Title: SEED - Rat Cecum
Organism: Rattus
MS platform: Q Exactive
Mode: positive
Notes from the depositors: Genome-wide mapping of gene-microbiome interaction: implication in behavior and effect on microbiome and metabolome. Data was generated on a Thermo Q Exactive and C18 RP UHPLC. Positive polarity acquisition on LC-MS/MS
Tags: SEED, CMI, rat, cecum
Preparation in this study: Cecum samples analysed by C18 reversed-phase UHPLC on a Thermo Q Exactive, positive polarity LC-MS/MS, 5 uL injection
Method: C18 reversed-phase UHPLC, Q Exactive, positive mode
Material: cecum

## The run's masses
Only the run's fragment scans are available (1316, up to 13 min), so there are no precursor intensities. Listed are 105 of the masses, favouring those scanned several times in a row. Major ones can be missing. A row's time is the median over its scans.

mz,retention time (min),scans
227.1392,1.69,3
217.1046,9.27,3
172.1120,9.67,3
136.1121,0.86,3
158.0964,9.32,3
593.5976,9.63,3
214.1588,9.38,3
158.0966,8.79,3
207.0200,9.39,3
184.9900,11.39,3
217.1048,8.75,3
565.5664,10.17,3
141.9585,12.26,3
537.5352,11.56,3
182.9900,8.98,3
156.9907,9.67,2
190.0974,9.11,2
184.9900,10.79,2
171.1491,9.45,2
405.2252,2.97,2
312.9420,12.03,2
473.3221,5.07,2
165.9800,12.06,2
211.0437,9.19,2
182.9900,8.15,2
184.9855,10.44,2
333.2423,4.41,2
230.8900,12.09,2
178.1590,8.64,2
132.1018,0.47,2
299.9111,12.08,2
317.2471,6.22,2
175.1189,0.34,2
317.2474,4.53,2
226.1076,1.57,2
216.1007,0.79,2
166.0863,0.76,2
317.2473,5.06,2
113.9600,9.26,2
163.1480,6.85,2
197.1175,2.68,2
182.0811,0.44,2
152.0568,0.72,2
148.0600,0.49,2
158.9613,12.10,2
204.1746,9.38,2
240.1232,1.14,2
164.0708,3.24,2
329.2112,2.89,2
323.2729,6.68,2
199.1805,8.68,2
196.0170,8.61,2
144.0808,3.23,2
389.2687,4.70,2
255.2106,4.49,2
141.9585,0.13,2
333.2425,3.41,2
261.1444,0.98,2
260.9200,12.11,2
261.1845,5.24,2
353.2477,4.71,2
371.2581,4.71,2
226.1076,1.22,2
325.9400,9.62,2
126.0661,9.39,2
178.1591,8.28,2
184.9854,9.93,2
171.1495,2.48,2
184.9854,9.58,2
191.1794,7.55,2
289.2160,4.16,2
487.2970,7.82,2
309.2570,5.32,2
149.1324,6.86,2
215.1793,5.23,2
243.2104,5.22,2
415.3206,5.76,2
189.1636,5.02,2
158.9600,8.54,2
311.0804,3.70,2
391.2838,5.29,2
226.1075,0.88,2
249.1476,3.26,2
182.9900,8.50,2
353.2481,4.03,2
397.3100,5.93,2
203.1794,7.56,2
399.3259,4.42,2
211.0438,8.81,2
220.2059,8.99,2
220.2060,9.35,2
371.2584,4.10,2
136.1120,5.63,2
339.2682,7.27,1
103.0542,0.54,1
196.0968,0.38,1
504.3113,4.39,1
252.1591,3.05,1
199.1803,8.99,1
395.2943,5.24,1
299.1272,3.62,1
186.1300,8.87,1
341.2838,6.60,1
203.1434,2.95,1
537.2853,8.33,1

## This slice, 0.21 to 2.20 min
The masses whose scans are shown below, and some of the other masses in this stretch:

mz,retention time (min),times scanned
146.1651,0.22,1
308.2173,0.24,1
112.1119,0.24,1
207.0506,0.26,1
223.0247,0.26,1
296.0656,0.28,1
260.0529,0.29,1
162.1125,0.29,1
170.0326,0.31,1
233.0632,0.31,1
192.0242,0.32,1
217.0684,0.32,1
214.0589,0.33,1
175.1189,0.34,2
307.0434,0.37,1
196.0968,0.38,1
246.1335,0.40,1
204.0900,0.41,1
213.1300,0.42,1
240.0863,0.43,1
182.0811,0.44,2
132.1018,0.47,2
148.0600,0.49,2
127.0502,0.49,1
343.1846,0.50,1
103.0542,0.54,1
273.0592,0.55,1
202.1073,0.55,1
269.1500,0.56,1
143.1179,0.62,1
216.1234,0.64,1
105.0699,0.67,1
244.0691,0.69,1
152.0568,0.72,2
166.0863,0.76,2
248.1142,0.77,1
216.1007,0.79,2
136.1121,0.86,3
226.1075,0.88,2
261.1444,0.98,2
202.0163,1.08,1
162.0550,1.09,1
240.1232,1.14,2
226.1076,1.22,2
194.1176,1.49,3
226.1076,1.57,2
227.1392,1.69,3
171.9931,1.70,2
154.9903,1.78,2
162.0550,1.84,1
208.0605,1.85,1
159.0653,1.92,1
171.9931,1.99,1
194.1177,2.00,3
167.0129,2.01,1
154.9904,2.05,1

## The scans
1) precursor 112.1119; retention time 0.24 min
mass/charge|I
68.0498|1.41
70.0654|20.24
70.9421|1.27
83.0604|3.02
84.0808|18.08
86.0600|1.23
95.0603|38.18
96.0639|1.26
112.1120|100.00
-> Ion C7H14N+, likely [M+H]+ of C7H13N; structure open. Estimated probability 0.77.
Chance of each structure for C7H13N [M+H]+:
  Pyrrolizidine, C1CC2CCCN2C1: 0.45
  not listed: 0.55
Peak assignments:
  112.1120: C7H14N+ (precursor)
  84.0808: C5H10N+ (C2H4 lost)
  70.0654: C4H8N+ (C3H6 lost)

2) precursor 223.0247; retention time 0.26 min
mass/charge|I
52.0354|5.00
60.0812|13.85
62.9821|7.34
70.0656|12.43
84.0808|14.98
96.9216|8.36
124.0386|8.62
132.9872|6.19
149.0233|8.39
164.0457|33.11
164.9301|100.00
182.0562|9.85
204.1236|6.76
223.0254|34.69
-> Formula: undetermined. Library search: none.

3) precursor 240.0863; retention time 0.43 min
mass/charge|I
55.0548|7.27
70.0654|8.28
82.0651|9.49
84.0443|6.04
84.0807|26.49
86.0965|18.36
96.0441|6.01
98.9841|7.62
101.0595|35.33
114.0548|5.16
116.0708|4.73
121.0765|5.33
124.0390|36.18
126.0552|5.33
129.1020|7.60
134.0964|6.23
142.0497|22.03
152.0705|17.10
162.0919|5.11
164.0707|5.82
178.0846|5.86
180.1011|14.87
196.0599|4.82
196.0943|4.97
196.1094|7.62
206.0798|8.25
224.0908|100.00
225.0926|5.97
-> Ion formula probably C11H14NO5+. Estimated probability 0.86.
Peak assignments:
  196.0599: C9H10NO4+ (C2H4O lost)
  164.0707: C9H10NO2+ (C2H4O3 lost)
  162.0919: C10H12NO+ (CH2O4 lost)
  152.0705: C8H10NO2+ (C3H4O3 lost)
  142.0497: C6H8NO3+ (C5H6O2 lost)
  134.0964: C9H12N+
  126.0552: C6H8NO2+
  124.0390: C6H6NO2+
  116.0708: C5H10NO2+
  114.0548: C5H8NO2+
  101.0595: C5H9O2+
  96.0441: C5H6NO+
  84.0807: C5H10N+
  84.0443: C4H6NO+
  82.0651: C5H8N+
  70.0654: C4H8N+
  55.0548: C4H7+

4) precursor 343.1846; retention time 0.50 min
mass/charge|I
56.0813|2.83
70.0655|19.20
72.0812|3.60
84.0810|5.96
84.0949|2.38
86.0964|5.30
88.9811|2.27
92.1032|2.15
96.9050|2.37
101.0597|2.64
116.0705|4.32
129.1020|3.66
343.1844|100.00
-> Low-mass fragments fit 129.1020 C6H13N2O+, 116.0705 C5H10NO2+, 101.0597 C5H9O2+, 86.0964 C5H12N+, 84.0810 C5H10N+, 72.0812 C4H10N+, 70.0655 C4H8N+. Commonly read as 86.0964 (leucine or isoleucine immonium), 84.0810 (lysine or pipecolate immonium), 70.0655 (proline immonium), though other structures fit. Formula: undetermined. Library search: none.

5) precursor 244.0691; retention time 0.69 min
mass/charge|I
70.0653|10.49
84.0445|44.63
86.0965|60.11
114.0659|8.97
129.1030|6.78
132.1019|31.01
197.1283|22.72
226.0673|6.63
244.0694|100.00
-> The ion is C10H11N3NaO3+. This ion alone may not settle the call.

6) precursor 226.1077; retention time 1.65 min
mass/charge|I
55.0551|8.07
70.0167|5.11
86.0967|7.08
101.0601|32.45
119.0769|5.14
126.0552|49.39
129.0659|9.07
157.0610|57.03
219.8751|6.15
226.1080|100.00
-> Ion formula probably C11H16NO4+. A better scan would help confirm this. Estimated probability 0.77.
Chance of each structure for C11H15NO4 [M+H]+:
  Cc1c(O)c(=O)ccn1C1CCC(CO)O1: 0.16
  not listed: 0.84
Peak assignments:
  226.1080: C11H16NO4+ (precursor)
  126.0552: C6H8NO2+
  101.0601: C5H9O2+
  86.0967: C5H12N+
  55.0551: C4H7+

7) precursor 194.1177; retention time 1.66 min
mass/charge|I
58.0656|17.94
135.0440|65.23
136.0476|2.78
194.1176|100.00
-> Tentatively (4-carboxyphenyl)methyl-trimethylazanium, C[N+](C)(C)Cc1ccc(C(=O)O)cc1 (C11H16NO2, [M]+). Estimated probability 0.58.
Chance of each structure for C11H16NO2 [M]+:
  (4-carboxyphenyl)methyl-trimethylazanium, C[N+](C)(C)Cc1ccc(C(=O)O)cc1: 0.58
  (3-carboxyphenyl)methyl-trimethylazanium, C[N+](C)(C)Cc1cccc(C(=O)O)c1: 0.06
  not listed: 0.36
Peak assignments:
  194.1176: C11H16NO2+ (precursor)
  135.0440: C8H7O2+ (C3H9N lost)
  58.0656: C3H8N+

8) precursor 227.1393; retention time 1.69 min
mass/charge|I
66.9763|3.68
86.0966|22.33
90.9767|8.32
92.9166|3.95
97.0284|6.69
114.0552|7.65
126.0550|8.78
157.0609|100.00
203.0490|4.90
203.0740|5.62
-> Likely pentobarbital, CCCC(C)C1(CC)C(=O)NC(=O)NC1=O (C11H18N2O3, [M+H]+). Estimated probability 0.76.
Chance of each structure for C11H18N2O3 [M+H]+:
  pentobarbital, CCCC(C)C1(CC)C(=O)NC(=O)NC1=O: 0.76
  5-ethyl-5-pentan-3-yl-1,3-diazinane-2,4,6-trione, CCC(CC)C1(CC)C(=O)NC(=O)NC1=O: 0.05
  not listed: 0.19
Peak assignments:
  157.0609: C6H9N2O3+ (C5H10 lost)
  126.0550: C6H8NO2+
  114.0552: C5H8NO2+
  97.0284: C5H5O2+
  86.0966: C5H12N+

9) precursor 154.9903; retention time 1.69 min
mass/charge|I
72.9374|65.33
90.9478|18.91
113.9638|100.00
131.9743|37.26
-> Likely inorganic or metal-containing ion. Estimated probability 0.80.

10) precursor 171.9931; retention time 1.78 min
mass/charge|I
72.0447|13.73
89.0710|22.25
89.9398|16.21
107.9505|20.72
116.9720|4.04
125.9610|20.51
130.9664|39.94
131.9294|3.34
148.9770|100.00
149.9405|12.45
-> Likely inorganic or metal-containing ion. Estimated probability 0.80.

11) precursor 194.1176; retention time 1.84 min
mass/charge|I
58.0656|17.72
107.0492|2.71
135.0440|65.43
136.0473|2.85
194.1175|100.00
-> Tentatively (4-carboxyphenyl)methyl-trimethylazanium, C[N+](C)(C)Cc1ccc(C(=O)O)cc1 (C11H16NO2, [M]+). Estimated probability 0.58.
Chance of each structure for C11H16NO2 [M]+:
  (4-carboxyphenyl)methyl-trimethylazanium, C[N+](C)(C)Cc1ccc(C(=O)O)cc1: 0.58
  (3-carboxyphenyl)methyl-trimethylazanium, C[N+](C)(C)Cc1cccc(C(=O)O)c1: 0.06
  not listed: 0.36
Peak assignments:
  194.1175: C11H16NO2+ (precursor)
  135.0440: C8H7O2+ (C3H9N lost)
  107.0492: C7H7O+ (C4H9NO lost)
  58.0656: C3H8N+

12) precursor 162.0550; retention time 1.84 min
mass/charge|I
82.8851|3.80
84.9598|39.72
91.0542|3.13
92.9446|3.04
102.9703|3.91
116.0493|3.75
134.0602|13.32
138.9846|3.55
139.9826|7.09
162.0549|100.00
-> Ion formula probably C9H8NO2+.

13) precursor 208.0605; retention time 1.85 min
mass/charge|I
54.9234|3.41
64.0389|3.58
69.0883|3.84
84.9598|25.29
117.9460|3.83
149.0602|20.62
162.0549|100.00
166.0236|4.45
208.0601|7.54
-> Ion C10H10NO4+, likely [M+H]+ of C10H9NO4; structure open. Estimated probability 0.89.
Peak assignments:
  208.0601: C10H10NO4+ (precursor)
  162.0549: C9H8NO2+ (CH2O2 lost)
  149.0602: C9H9O2+ (CHNO2 lost)

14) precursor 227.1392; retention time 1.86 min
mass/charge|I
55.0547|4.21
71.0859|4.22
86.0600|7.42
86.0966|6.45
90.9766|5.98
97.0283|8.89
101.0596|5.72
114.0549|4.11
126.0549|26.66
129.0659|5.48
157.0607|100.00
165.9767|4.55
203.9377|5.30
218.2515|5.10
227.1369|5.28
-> Tentatively pentobarbital, CCCC(C)C1(CC)C(=O)NC(=O)NC1=O (C11H18N2O3, [M+H]+). Estimated probability 0.61.
Chance of each structure for C11H18N2O3 [M+H]+:
  pentobarbital, CCCC(C)C1(CC)C(=O)NC(=O)NC1=O: 0.61
  Amobarbital, CCC1(CCC(C)C)C(=O)N=C(O)NC1=O: 0.14
  5-ethyl-5-pentan-3-yl-1,3-diazinane-2,4,6-trione, CCC(CC)C1(CC)C(=O)NC(=O)NC1=O: 0.08
  not listed: 0.17
Peak assignments:
  227.1369: C11H19N2O3+ (precursor)
  157.0607: C6H9N2O3+ (C5H10 lost)
  129.0659: C5H9N2O2+ (C6H10O lost)
  126.0549: C6H8NO2+
  114.0549: C5H8NO2+
  101.0596: C5H9O2+
  97.0283: C5H5O2+
  86.0966: C5H12N+
  86.0600: C4H8NO+
  71.0859: C5H11+
  55.0547: C4H7+

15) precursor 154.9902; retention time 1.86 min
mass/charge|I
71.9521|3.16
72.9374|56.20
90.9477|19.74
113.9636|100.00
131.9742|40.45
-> Likely inorganic or metal-containing ion. Estimated probability 0.80.

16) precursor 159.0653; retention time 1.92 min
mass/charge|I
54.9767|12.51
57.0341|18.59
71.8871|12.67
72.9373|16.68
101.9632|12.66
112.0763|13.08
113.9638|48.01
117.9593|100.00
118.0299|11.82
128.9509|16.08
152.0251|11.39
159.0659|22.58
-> Ion formula probably C7H11O4+. A better scan would help confirm this. Some main peaks are unassigned, so the spectrum may be mixed.

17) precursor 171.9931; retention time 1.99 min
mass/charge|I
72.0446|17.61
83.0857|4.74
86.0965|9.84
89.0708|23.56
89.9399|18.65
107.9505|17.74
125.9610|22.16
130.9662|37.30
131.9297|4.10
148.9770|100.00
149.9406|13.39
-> Likely inorganic or metal-containing ion. Estimated probability 0.80.

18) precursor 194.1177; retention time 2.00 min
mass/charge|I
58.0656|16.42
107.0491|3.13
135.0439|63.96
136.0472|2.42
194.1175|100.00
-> Tentatively (4-carboxyphenyl)methyl-trimethylazanium, C[N+](C)(C)Cc1ccc(C(=O)O)cc1 (C11H16NO2, [M]+). Estimated probability 0.58.
Chance of each structure for C11H16NO2 [M]+:
  (4-carboxyphenyl)methyl-trimethylazanium, C[N+](C)(C)Cc1ccc(C(=O)O)cc1: 0.58
  (3-carboxyphenyl)methyl-trimethylazanium, C[N+](C)(C)Cc1cccc(C(=O)O)c1: 0.06
  not listed: 0.36
Peak assignments:
  194.1175: C11H16NO2+ (precursor)
  135.0439: C8H7O2+ (C3H9N lost)
  107.0491: C7H7O+ (C4H9NO lost)
  58.0656: C3H8N+

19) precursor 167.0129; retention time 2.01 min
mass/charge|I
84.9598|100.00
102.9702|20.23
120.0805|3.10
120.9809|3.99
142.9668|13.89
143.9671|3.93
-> Probably not a sample metabolite as such: calcium adduct ion, CaC5H7N2O2+. Estimated probability 0.86.

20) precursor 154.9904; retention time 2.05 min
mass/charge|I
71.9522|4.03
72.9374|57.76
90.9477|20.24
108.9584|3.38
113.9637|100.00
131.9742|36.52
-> Likely inorganic or metal-containing ion. Estimated probability 0.80.

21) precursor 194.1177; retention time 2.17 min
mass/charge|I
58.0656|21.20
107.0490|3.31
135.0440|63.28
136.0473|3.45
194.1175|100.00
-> Tentatively (4-carboxyphenyl)methyl-trimethylazanium, C[N+](C)(C)Cc1ccc(C(=O)O)cc1 (C11H16NO2, [M]+). Estimated probability 0.58.
Chance of each structure for C11H16NO2 [M]+:
  (4-carboxyphenyl)methyl-trimethylazanium, C[N+](C)(C)Cc1ccc(C(=O)O)cc1: 0.58
  (3-carboxyphenyl)methyl-trimethylazanium, C[N+](C)(C)Cc1cccc(C(=O)O)c1: 0.06
  not listed: 0.36
Peak assignments:
  194.1175: C11H16NO2+ (precursor)
  135.0440: C8H7O2+ (C3H9N lost)
  107.0490: C7H7O+ (C4H9NO lost)
  58.0656: C3H8N+

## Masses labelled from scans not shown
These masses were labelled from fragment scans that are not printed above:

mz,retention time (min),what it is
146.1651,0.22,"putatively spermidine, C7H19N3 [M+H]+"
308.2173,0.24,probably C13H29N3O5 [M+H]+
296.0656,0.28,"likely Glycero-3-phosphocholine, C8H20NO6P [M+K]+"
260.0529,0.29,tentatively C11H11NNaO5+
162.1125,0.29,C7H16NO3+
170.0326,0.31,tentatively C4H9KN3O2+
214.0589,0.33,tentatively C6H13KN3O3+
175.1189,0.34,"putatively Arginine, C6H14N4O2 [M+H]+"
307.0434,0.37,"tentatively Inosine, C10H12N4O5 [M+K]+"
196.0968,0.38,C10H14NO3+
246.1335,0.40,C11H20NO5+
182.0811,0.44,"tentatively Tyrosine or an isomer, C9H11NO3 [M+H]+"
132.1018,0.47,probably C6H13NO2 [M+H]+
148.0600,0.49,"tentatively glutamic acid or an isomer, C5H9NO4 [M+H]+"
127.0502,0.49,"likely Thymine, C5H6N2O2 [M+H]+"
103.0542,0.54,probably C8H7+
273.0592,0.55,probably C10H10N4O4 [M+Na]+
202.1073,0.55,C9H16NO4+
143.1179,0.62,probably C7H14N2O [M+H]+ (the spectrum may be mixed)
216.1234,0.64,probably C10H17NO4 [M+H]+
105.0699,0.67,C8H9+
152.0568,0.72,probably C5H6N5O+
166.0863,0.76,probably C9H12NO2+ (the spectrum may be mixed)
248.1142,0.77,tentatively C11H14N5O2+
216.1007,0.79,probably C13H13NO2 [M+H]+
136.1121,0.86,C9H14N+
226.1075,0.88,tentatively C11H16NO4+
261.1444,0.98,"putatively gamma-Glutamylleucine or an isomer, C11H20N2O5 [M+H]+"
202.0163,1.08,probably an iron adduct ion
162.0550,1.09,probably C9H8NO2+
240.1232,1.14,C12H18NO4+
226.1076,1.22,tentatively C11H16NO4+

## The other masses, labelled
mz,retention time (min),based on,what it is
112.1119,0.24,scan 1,probably C7H13N [M+H]+
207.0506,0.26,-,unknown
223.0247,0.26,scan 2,unknown
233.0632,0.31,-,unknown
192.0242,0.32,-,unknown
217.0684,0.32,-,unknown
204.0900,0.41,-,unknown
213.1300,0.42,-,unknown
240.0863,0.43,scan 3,tentatively C11H14NO5+
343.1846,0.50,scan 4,unknown
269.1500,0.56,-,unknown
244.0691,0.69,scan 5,probably C10H11N3NaO3+
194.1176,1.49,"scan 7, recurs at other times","tentatively (4-carboxyphenyl)methyl-trimethylazanium, C11H16NO2 [M]+, usually a lab contaminant (perhaps background, or a peak's tail)"
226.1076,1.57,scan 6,tentatively C11H16NO4+
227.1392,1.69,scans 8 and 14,"likely pentobarbital, C11H18N2O3 [M+H]+"
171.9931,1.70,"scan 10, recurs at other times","probably an inorganic or metal-containing ion (perhaps background, or a peak's tail)"
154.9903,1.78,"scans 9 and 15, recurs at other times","probably an inorganic or metal-containing ion (perhaps background, or a peak's tail)"
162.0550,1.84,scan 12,tentatively C9H8NO2+
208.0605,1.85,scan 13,probably C10H9NO4 [M+H]+
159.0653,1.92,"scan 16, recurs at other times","tentatively C7H11O4+ (the spectrum may be mixed) (perhaps background, or a peak's tail)"
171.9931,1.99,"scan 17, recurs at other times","probably an inorganic or metal-containing ion (perhaps background, or a peak's tail)"
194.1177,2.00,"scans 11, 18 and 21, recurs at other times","tentatively (4-carboxyphenyl)methyl-trimethylazanium, C11H16NO2 [M]+, usually a lab contaminant (perhaps background, or a peak's tail)"
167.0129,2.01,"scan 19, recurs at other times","probably a calcium adduct ion (perhaps background, or a peak's tail)"
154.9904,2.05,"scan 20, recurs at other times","probably an inorganic or metal-containing ion (perhaps background, or a peak's tail)"